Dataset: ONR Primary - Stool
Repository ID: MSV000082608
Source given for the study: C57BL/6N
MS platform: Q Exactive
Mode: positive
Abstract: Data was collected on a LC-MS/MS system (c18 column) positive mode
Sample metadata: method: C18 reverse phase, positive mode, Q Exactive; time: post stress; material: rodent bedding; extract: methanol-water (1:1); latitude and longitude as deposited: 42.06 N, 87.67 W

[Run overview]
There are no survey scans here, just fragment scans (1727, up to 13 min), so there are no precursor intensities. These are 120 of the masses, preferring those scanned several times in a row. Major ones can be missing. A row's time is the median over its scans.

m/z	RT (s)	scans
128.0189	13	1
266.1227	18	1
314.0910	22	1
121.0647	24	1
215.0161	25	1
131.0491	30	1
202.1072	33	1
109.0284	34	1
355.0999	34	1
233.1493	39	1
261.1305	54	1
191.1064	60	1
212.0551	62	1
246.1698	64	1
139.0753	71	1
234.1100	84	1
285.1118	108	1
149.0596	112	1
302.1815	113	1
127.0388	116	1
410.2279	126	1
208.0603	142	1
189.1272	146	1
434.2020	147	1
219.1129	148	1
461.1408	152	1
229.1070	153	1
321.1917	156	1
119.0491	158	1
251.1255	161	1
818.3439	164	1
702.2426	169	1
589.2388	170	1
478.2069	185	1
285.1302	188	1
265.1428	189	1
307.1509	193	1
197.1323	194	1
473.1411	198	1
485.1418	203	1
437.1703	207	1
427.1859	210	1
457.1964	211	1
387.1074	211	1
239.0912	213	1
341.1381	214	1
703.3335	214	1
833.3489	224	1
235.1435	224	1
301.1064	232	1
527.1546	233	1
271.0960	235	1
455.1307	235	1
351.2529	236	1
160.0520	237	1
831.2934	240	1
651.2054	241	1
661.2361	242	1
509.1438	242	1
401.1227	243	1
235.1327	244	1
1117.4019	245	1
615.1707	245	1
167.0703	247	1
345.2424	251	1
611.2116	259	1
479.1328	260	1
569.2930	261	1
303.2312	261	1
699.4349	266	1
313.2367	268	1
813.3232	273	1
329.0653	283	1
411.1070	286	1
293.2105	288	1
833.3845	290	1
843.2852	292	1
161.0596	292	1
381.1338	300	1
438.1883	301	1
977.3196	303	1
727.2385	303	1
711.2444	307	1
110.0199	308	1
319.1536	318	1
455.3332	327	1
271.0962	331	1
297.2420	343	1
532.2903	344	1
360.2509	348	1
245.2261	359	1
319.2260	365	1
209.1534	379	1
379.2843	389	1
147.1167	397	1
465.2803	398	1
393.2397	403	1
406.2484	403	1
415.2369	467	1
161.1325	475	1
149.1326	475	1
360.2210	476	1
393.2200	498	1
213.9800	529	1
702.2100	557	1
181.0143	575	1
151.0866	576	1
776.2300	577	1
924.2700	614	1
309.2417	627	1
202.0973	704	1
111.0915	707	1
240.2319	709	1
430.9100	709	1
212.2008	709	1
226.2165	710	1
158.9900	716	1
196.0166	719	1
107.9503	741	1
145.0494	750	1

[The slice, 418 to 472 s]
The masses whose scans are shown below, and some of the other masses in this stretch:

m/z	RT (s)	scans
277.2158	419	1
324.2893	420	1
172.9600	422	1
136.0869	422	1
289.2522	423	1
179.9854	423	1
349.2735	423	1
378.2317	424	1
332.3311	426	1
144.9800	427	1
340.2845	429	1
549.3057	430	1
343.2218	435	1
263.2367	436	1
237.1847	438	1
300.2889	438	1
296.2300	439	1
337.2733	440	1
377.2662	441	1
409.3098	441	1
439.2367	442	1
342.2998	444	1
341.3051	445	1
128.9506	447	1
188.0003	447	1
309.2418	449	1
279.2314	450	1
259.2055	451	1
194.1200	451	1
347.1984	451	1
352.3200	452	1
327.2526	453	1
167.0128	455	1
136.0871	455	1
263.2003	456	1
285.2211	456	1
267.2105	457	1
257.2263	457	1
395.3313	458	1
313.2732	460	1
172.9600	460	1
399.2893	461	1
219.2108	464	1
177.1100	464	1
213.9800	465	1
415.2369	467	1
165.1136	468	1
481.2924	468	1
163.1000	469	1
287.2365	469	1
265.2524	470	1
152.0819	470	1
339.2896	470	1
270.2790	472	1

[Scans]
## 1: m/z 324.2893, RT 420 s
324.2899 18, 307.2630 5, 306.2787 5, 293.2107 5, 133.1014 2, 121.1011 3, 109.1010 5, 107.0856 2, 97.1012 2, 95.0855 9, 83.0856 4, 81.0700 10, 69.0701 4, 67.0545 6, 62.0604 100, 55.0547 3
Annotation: [M+H]+ of NAE 18:2, C20H37NO2. Confidence 0.99.
Peaks:
  62.0604 C2H8NO+
  67.0545 C5H7+
  69.0701 C5H9+
  81.0700 C6H9+
  95.0855 C7H11+
  109.1010 C8H13+
  306.2787 C20H36NO+ loss of H2O
  307.2630 C20H35O2+ loss of NH3
  324.2899 C20H38NO2+ (precursor)

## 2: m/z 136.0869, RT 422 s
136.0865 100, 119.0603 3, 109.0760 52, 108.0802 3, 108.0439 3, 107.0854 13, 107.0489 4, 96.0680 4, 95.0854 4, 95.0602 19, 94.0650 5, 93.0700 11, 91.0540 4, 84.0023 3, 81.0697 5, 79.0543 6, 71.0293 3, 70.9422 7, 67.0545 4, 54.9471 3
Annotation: Ion formula C7H10N3+; adduct and structure open. Confidence 1.00.
Peaks:
  67.0545 C5H7+ loss of C2H3N3
  79.0543 C6H7+ loss of CH3N3
  81.0697 C6H9+ loss of CHN3
  94.0650 C6H8N+ loss of CH2N2
  95.0602 C5H7N2+ loss of C2H3N
  109.0760 C6H9N2+ loss of HCN
  119.0603 C7H7N2+ loss of NH3
  136.0865 C7H10N3+ (precursor)

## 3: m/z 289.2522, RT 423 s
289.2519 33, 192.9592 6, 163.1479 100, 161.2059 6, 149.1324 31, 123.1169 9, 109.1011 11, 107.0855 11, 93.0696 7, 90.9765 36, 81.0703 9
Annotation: Ion formula C20H33O+; adduct and structure open. Confidence 1.00.
Ranked candidates for C20H32O [M+H]+:
  0.04 Desoxymethyltestosterone, CC12CC=CCC1CCC1C2CCC2(C)C1CCC2(C)O
  0.04 CC12CC3CC(C)(C1)CC(CC1(O)C4CCCCC41)(C3)C2
  0.04 1-cyclohexyl-2-(3,5-dimethyl-1-adamantyl)ethanone, CC12CC3CC(C)(C1)CC(CC(=O)C1CCCCC1)(C3)C2
  0.03 1-cyclopentyl-3-(3,5-dimethyl-1-adamantyl)propan-2-one, CC12CC3CC(C)(C1)CC(CC(=O)CC1CCCC1)(C3)C2
  0.85 none of these
Peaks:
  81.0703 C6H9+
  93.0696 C7H9+
  107.0855 C8H11+
  109.1011 C8H13+
  123.1169 C9H15+
  149.1324 C11H17+
  163.1479 C12H19+
  289.2519 C20H33O+ (precursor)

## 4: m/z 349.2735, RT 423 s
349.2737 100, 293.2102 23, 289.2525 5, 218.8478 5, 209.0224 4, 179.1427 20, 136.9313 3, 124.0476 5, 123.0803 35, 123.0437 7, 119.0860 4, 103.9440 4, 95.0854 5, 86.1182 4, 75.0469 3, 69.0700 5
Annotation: Ion formula C22H37O3+; adduct and structure open. Confidence 0.99.
Ranked candidates for C22H36O3 [M+H]+:
  0.18 CCCC=Cc1oc(CCCCCCCCCCC(=O)O)c(C)c1C
  0.82 none of these
Peaks:
  69.0700 C5H9+
  95.0854 C7H11+
  119.0860 C9H11+
  123.0437 C7H7O2+
  123.0803 C8H11O+
  179.1427 C12H19O+
  289.2525 C20H33O+ loss of C2H4O2
  293.2102 C18H29O3+ loss of C4H8
  349.2737 C22H37O3+ (precursor)

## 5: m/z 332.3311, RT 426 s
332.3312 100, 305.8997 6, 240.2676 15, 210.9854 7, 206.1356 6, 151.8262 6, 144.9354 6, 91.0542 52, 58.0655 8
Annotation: Benzyl-dimethyl-tetradecylammonium, CCCCCCCCCCCCCC[N+](C)(C)Cc1ccccc1 or a close isomer (C23H42N, [M]+). Confidence 0.92. Likely class: Benzene and substituted derivatives.
Peaks:
  58.0655 C3H8N+
  91.0542 C7H7+
  240.2676 C16H34N+ loss of C7H8
  332.3312 C23H42N+ (precursor)

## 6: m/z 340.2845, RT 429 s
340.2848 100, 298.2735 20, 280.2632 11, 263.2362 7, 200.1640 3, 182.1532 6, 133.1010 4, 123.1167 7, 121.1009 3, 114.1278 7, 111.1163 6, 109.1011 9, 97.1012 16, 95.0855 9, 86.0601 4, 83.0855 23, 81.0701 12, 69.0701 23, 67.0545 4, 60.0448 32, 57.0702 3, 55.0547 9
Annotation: Ion C20H38NO3+, likely [M+H]+ of C20H37NO3; structure open. Confidence 0.77.
Peaks:
  55.0547 C4H7+
  57.0702 C4H9+
  60.0448 C2H6NO+
  67.0545 C5H7+
  69.0701 C5H9+
  81.0701 C6H9+
  83.0855 C6H11+
  86.0601 C4H8NO+
  95.0855 C7H11+
  97.1012 C7H13+
  109.1011 C8H13+
  111.1163 C8H15+
  114.1278 C7H16N+
  121.1009 C9H13+
  123.1167 C9H15+
  133.1010 C10H13+
  182.1532 C11H20NO+
  200.1640 C11H22NO2+
  263.2362 C18H31O+ loss of C2H7NO2
  280.2632 C18H34NO+ loss of C2H4O2
  298.2735 C18H36NO2+ loss of C2H2O
  340.2848 C20H38NO3+ (precursor)

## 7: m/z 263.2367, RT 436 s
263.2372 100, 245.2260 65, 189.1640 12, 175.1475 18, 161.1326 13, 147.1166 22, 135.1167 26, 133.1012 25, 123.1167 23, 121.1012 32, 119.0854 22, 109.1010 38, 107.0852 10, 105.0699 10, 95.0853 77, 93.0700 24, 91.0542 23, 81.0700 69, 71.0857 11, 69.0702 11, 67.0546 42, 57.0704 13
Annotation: Ion formula C18H31O+; adduct and structure open. Confidence 1.00.
Peaks:
  57.0704 C4H9+
  67.0546 C5H7+
  69.0702 C5H9+
  71.0857 C5H11+
  81.0700 C6H9+
  91.0542 C7H7+
  93.0700 C7H9+
  95.0853 C7H11+
  105.0699 C8H9+
  107.0852 C8H11+
  109.1010 C8H13+
  119.0854 C9H11+
  121.1012 C9H13+
  123.1167 C9H15+
  133.1012 C10H13+
  135.1167 C10H15+
  147.1166 C11H15+
  161.1326 C12H17+
  175.1475 C13H19+ loss of C5H12O
  189.1640 C14H21+ loss of C4H10O
  245.2260 C18H29+ loss of H2O
  263.2372 C18H31O+ (precursor)

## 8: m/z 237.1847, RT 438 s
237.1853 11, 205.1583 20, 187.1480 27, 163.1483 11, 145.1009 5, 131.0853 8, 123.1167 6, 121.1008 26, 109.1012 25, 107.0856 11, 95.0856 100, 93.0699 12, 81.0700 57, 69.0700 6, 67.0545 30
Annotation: Ion formula C15H25O2+; adduct and structure open. Confidence 1.00.
Peaks:
  67.0545 C5H7+
  69.0700 C5H9+
  81.0700 C6H9+
  93.0699 C7H9+
  95.0856 C7H11+
  107.0856 C8H11+
  109.1012 C8H13+
  121.1008 C9H13+
  123.1167 C9H15+
  163.1483 C12H19+ loss of C3H6O2
  187.1480 C14H19+
  205.1583 C14H21O+ loss of CH4O
  237.1853 C15H25O2+ (precursor)

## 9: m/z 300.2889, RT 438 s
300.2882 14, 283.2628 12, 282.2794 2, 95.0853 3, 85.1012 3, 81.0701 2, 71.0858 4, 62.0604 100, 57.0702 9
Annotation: Neutral formula C18H37NO2 ([M+H]+); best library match Palmitoylethanolamide, SMILES CCCCCCCCCCCCCCCC(=O)NCCO. In shorthand, NAE 16:0. Branching and double-bond position are not determined by this spectrum.
Peaks:
  57.0702 C4H9+
  62.0604 C2H8NO+
  71.0858 C5H11+
  81.0701 C6H9+
  85.1012 C6H13+
  95.0853 C7H11+
  282.2794 C18H36NO+ loss of H2O
  283.2628 C18H35O2+ loss of NH3
  300.2882 C18H38NO2+ (precursor)

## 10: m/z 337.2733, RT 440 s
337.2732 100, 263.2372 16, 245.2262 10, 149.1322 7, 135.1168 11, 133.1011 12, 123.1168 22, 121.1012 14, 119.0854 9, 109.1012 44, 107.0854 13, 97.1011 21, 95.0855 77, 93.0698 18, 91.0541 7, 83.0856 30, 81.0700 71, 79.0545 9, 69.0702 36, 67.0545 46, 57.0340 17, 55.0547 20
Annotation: Ion formula C21H37O3+; adduct and structure open. Confidence 1.00.
Peaks:
  55.0547 C4H7+
  57.0340 C3H5O+
  67.0545 C5H7+
  69.0702 C5H9+
  79.0545 C6H7+
  81.0700 C6H9+
  83.0856 C6H11+
  91.0541 C7H7+
  93.0698 C7H9+
  95.0855 C7H11+
  97.1011 C7H13+
  107.0854 C8H11+
  109.1012 C8H13+
  119.0854 C9H11+
  121.1012 C9H13+
  123.1168 C9H15+
  133.1011 C10H13+
  135.1168 C10H15+
  149.1322 C11H17+
  245.2262 C18H29+ loss of C3H8O3
  263.2372 C18H31O+ loss of C3H6O2
  337.2732 C21H37O3+ (precursor)

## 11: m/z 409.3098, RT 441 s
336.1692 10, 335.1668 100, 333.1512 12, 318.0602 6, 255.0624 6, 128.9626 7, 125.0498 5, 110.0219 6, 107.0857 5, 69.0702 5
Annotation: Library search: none. No confident formula. Small ions: 107.0857 C8H11+, 69.0702 C5H9+.

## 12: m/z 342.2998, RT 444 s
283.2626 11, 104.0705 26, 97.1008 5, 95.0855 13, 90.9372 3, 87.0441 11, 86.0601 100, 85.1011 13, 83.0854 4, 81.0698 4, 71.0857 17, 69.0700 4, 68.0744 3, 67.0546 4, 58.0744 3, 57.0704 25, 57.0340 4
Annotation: Level 2: GABA-C16:0 | C20H39NO3 | [M+H]+ | CCCCCCCCCCCCCCCC(=O)NCCCC(=O)O The spectrum does not separate it from N-Stearoylglycine.
Peaks:
  57.0704 C4H9+
  67.0546 C5H7+
  69.0700 C5H9+
  71.0857 C5H11+
  81.0698 C6H9+
  83.0854 C6H11+
  85.1011 C6H13+
  86.0601 C4H8NO+
  87.0441 C4H7O2+
  95.0855 C7H11+
  97.1008 C7H13+
  104.0705 C4H10NO2+

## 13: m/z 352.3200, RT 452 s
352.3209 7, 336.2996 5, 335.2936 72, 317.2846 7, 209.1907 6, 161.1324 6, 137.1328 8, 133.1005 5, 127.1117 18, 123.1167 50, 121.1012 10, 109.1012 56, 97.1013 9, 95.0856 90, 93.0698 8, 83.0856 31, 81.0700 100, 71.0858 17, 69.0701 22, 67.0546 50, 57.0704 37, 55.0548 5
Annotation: Ion C22H42NO2+, likely [M+NH4]+ of C22H38O2; structure open. Confidence 0.91. Likely class: Fatty Acyls.
Peaks:
  55.0548 C4H7+
  57.0704 C4H9+
  67.0546 C5H7+
  69.0701 C5H9+
  71.0858 C5H11+
  81.0700 C6H9+
  83.0856 C6H11+
  93.0698 C7H9+
  95.0856 C7H11+
  97.1013 C7H13+
  109.1012 C8H13+
  121.1012 C9H13+
  123.1167 C9H15+
  127.1117 C8H15O+
  133.1005 C10H13+
  137.1328 C10H17+
  161.1324 C12H17+
  209.1907 C14H25O+
  317.2846 C22H37O+ loss of H2O + NH3
  335.2936 C22H39O2+ loss of NH3
  352.3209 C22H42NO2+ (precursor)

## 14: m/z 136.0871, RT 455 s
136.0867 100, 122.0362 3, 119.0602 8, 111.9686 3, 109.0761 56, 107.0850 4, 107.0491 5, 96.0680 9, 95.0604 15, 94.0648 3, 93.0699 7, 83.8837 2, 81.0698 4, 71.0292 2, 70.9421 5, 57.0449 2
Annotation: Ion formula C7H10N3+; adduct and structure open. Confidence 1.00.
Peaks:
  81.0698 C6H9+ loss of CHN3
  94.0648 C6H8N+ loss of CH2N2
  95.0604 C5H7N2+ loss of C2H3N
  109.0761 C6H9N2+ loss of HCN
  119.0602 C7H7N2+ loss of NH3
  136.0867 C7H10N3+ (precursor)

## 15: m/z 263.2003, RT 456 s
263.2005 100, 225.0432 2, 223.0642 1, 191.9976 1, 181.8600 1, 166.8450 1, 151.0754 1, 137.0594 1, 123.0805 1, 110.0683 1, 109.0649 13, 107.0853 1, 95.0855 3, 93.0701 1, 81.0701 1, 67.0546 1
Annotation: Best ion formula, uncertain: C17H27O2+. Confidence 0.73.
Peaks:
  67.0546 C5H7+
  81.0701 C6H9+
  93.0701 C7H9+
  95.0855 C7H11+
  107.0853 C8H11+
  109.0649 C7H9O+
  123.0805 C8H11O+
  137.0594 C8H9O2+
  151.0754 C9H11O2+
  263.2005 C17H27O2+ (precursor)

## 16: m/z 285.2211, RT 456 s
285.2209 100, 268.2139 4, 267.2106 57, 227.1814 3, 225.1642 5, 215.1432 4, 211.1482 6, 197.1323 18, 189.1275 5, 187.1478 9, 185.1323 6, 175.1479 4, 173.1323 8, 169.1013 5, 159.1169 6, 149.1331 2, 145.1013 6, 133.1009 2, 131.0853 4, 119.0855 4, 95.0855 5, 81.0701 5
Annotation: Ion formula C20H29O+; adduct and structure open. Confidence 1.00.
Peaks:
  81.0701 C6H9+
  95.0855 C7H11+
  119.0855 C9H11+
  131.0853 C10H11+
  133.1009 C10H13+
  145.1013 C11H13+
  149.1331 C11H17+
  159.1169 C12H15+
  169.1013 C13H13+
  173.1323 C13H17+
  175.1479 C13H19+
  185.1323 C14H17+
  187.1478 C14H19+ loss of C6H10O
  189.1275 C13H17O+ loss of C7H12
  197.1323 C15H17+ loss of C5H12O
  211.1482 C16H19+ loss of C4H10O
  215.1432 C15H19O+ loss of C5H10
  225.1642 C17H21+ loss of C3H8O
  267.2106 C20H27+ loss of H2O
  285.2209 C20H29O+ (precursor)

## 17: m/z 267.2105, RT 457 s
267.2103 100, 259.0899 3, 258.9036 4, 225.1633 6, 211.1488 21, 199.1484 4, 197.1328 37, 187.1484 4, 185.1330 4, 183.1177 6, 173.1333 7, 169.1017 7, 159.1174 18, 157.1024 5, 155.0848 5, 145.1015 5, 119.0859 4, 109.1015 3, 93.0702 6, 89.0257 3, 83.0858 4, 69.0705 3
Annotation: Ion formula C20H27+; adduct and structure open. Confidence 1.00.
Peaks:
  69.0705 C5H9+
  83.0858 C6H11+
  93.0702 C7H9+
  109.1015 C8H13+
  119.0859 C9H11+
  145.1015 C11H13+
  155.0848 C12H11+
  159.1174 C12H15+
  169.1017 C13H13+ loss of C7H14
  173.1333 C13H17+ loss of C7H10
  183.1177 C14H15+ loss of C6H12
  185.1330 C14H17+ loss of C6H10
  187.1484 C14H19+ loss of C6H8
  197.1328 C15H17+ loss of C5H10
  199.1484 C15H19+ loss of C5H8
  211.1488 C16H19+ loss of C4H8
  225.1633 C17H21+ loss of C3H6
  267.2103 C20H27+ (precursor)

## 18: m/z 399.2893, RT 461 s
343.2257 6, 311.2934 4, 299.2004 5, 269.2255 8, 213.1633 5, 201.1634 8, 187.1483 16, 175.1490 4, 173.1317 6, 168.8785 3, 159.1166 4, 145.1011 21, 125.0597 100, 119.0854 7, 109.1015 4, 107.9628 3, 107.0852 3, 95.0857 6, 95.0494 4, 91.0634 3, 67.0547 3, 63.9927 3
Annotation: Best ion formula, uncertain: C26H39O3+. Confidence 0.74.
Ranked candidates for C26H38O3 [M+H]+:
  0.05 CC(C=C1CCOC1=O)C1CCC2C3CCC4CC(=O)CCC4(C)C3CCC12C
  0.05 CC1=CC(=O)C(C(C)C2CCC3C4CC=C5CC(O)CCC5(C)C4CCC23C)O1
  0.90 none of these
Peaks:
  95.0857 C7H11+
  109.1015 C8H13+
  119.0854 C9H11+
  125.0597 C7H9O2+
  145.1011 C11H13+
  159.1166 C12H15+
  173.1317 C13H17+
  187.1483 C14H19+
  201.1634 C15H21+
  213.1633 C16H21+
  269.2255 C20H29+
  299.2004 C20H27O2+
  343.2257 C22H31O3+ loss of C4H8

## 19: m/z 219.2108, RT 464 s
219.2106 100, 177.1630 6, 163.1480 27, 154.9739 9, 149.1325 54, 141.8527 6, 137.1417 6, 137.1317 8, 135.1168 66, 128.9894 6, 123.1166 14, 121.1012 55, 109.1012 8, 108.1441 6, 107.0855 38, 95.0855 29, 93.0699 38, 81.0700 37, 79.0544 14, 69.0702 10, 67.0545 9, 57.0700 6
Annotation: Ion formula C16H27+; adduct and structure open. Confidence 1.00.
Peaks:
  57.0700 C4H9+
  67.0545 C5H7+
  69.0702 C5H9+
  79.0544 C6H7+
  81.0700 C6H9+
  93.0699 C7H9+
  95.0855 C7H11+
  107.0855 C8H11+
  109.1012 C8H13+
  121.1012 C9H13+ loss of C7H14
  123.1166 C9H15+ loss of C7H12
  135.1168 C10H15+ loss of C6H12
  137.1317 C10H17+ loss of C6H10
  149.1325 C11H17+ loss of C5H10
  163.1480 C12H19+ loss of C4H8
  177.1630 C13H21+ loss of C3H6
  219.2106 C16H27+ (precursor)

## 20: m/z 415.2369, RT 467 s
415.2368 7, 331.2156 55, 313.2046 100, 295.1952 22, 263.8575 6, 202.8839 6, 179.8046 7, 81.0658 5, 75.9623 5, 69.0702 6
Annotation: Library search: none. Candidate ion formulas, none certain: C18H41O6P2+ 0.32; C19H35N4O4S+ 0.14. Small ions: 69.0702 C5H9+.

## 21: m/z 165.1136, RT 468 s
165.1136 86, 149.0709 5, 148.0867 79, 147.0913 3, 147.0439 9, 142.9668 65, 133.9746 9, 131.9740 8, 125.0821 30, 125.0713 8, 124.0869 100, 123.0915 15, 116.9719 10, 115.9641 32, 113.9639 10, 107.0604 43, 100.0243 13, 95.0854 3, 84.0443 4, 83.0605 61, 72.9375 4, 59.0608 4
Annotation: Ion formula C8H13N4+; adduct and structure open. Confidence 1.00.
Peaks:
  59.0608 C2H7N2+
  83.0605 C4H7N2+ loss of C4H6N2
  107.0604 C6H7N2+ loss of C2H6N2
  123.0915 C7H11N2+ loss of CH2N2
  124.0869 C6H10N3+ loss of C2H3N
  125.0821 C5H9N4+ loss of C3H4
  148.0867 C8H10N3+ loss of NH3
  165.1136 C8H13N4+ (precursor)

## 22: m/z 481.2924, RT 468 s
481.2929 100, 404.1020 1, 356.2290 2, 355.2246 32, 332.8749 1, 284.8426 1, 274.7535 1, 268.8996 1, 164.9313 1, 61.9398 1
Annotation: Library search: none. Candidate ion formulas, none certain: C23H46O8P+ 0.30.

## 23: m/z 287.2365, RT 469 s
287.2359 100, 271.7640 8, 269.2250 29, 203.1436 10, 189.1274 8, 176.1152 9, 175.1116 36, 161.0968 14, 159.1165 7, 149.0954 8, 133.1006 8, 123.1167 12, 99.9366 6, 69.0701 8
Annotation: Ion formula C20H31O+; adduct and structure open. Confidence 0.99. Likely class: Prenol lipids.
Ranked candidates for C20H30O [M+H]+:
  0.37 11-oxomiltiradiene, CC(C)C1=CC(=O)C2=C(CCC3C(C)(C)CCCC23C)C1
  0.10 C=CC1(C)CCC2=C(CC(=O)C3C(C)(C)CCCC23C)C1
  0.09 14-Isopropylpodocarpa-8,11,13-trien-13-ol, CC(C)c1c(O)ccc2c1CCC1C(C)(C)CCCC21C
  0.04 C=C1C(=O)C23CCC4C(C)(C)CCCC4(C)C2CCC1C3
  0.04 CC12CCC3(C1)C(=CC2=O)CCC1C(C)(C)CCCC13C
  0.36 none of these
Peaks:
  69.0701 C5H9+
  123.1167 C9H15+
  133.1006 C10H13+
  149.0954 C10H13O+
  159.1165 C12H15+
  161.0968 C11H13O+
  175.1116 C12H15O+
  189.1274 C13H17O+ loss of C7H14
  203.1436 C14H19O+ loss of C6H12
  287.2359 C20H31O+ (precursor)

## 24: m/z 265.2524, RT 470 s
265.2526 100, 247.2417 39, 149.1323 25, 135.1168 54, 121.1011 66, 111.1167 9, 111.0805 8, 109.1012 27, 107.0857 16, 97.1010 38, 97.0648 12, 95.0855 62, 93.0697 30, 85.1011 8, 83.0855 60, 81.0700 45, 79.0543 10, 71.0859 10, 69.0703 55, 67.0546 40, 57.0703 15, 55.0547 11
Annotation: Lipid FA 18:1 (C18H34O2, [M+H-H2O]+), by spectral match. Compound class: fatty acid.
Peaks:
  55.0547 C4H7+
  57.0703 C4H9+
  67.0546 C5H7+
  69.0703 C5H9+
  71.0859 C5H11+
  79.0543 C6H7+
  81.0700 C6H9+
  83.0855 C6H11+
  85.1011 C6H13+
  93.0697 C7H9+
  95.0855 C7H11+
  97.0648 C6H9O+
  97.1010 C7H13+
  107.0857 C8H11+
  109.1012 C8H13+
  111.0805 C7H11O+
  111.1167 C8H15+
  121.1011 C9H13+
  135.1168 C10H15+
  149.1323 C11H17+
  247.2417 C18H31+ loss of H2O
  265.2526 C18H33O+ (precursor)

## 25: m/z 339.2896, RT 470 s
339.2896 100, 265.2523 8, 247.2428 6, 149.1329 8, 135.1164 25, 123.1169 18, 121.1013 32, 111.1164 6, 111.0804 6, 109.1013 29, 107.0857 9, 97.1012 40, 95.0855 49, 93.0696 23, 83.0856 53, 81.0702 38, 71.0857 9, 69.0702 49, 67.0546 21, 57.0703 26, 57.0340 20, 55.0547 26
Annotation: Ion C21H39O3+, likely [M+H-H2O]+ of C21H40O4; structure open. Confidence 0.98. Likely class: Glycerolipids.
Peaks:
  55.0547 C4H7+
  57.0340 C3H5O+
  57.0703 C4H9+
  67.0546 C5H7+
  69.0702 C5H9+
  71.0857 C5H11+
  81.0702 C6H9+
  83.0856 C6H11+
  93.0696 C7H9+
  95.0855 C7H11+
  97.1012 C7H13+
  107.0857 C8H11+
  109.1013 C8H13+
  111.0804 C7H11O+
  111.1164 C8H15+
  121.1013 C9H13+
  123.1169 C9H15+
  135.1164 C10H15+
  149.1329 C11H17+
  247.2428 C18H31+ loss of C3H8O3
  265.2523 C18H33O+ loss of C3H6O2
  339.2896 C21H39O3+ (precursor)

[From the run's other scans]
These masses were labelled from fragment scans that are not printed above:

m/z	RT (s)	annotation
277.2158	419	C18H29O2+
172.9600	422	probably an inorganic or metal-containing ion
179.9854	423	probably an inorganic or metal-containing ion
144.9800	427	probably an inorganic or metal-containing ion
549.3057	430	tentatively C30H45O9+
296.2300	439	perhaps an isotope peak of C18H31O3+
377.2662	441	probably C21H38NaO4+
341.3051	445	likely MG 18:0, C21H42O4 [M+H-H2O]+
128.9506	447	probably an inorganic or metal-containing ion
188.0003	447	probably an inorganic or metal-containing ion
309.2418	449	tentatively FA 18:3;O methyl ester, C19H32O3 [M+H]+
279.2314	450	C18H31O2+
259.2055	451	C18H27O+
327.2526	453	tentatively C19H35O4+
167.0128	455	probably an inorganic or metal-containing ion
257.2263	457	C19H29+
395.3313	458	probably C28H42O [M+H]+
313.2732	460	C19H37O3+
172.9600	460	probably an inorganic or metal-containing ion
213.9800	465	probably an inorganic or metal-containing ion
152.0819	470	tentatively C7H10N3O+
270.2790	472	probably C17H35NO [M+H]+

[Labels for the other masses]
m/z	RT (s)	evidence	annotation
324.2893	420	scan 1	NAE 18:2, C20H37NO2 [M+H]+
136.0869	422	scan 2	C7H10N3+
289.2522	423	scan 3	C20H33O+
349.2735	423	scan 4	C22H37O3+
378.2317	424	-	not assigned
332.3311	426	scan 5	Benzyl-dimethyl-tetradecylammonium or an isomer, C23H42N [M]+, usually a lab contaminant
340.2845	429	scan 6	probably C20H37NO3 [M+H]+
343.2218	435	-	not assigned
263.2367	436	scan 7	C18H31O+
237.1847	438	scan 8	C15H25O2+
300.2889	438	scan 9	putatively Palmitoylethanolamide or an isomer, C18H37NO2 [M+H]+
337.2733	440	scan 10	C21H37O3+
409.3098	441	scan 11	not assigned
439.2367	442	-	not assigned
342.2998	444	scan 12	putatively GABA-C16:0 or an isomer, C20H39NO3 [M+H]+
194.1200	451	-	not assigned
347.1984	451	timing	probably [M+K]+ of the molecule that gives 309.2418 (tentatively FA 18:3;O methyl ester)
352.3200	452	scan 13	probably C22H38O2 [M+NH4]+
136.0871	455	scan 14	C7H10N3+
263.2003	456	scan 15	tentatively C17H27O2+
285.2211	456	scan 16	C20H29O+
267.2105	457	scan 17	C20H27+
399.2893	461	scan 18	tentatively C26H39O3+
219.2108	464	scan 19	C16H27+
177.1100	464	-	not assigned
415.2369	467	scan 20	not assigned
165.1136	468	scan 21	C8H13N4+
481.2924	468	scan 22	not assigned
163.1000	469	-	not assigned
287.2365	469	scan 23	C20H31O+
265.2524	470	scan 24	putatively FA 18:1, C18H34O2 [M+H-H2O]+
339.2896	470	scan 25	probably C21H40O4 [M+H-H2O]+

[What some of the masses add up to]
- At 449 s, 2 masses probably come from one molecule, tentatively FA 18:3;O methyl ester (C19H32O3): 309.2418 [M+H]+ and 347.1984 [M+K]+.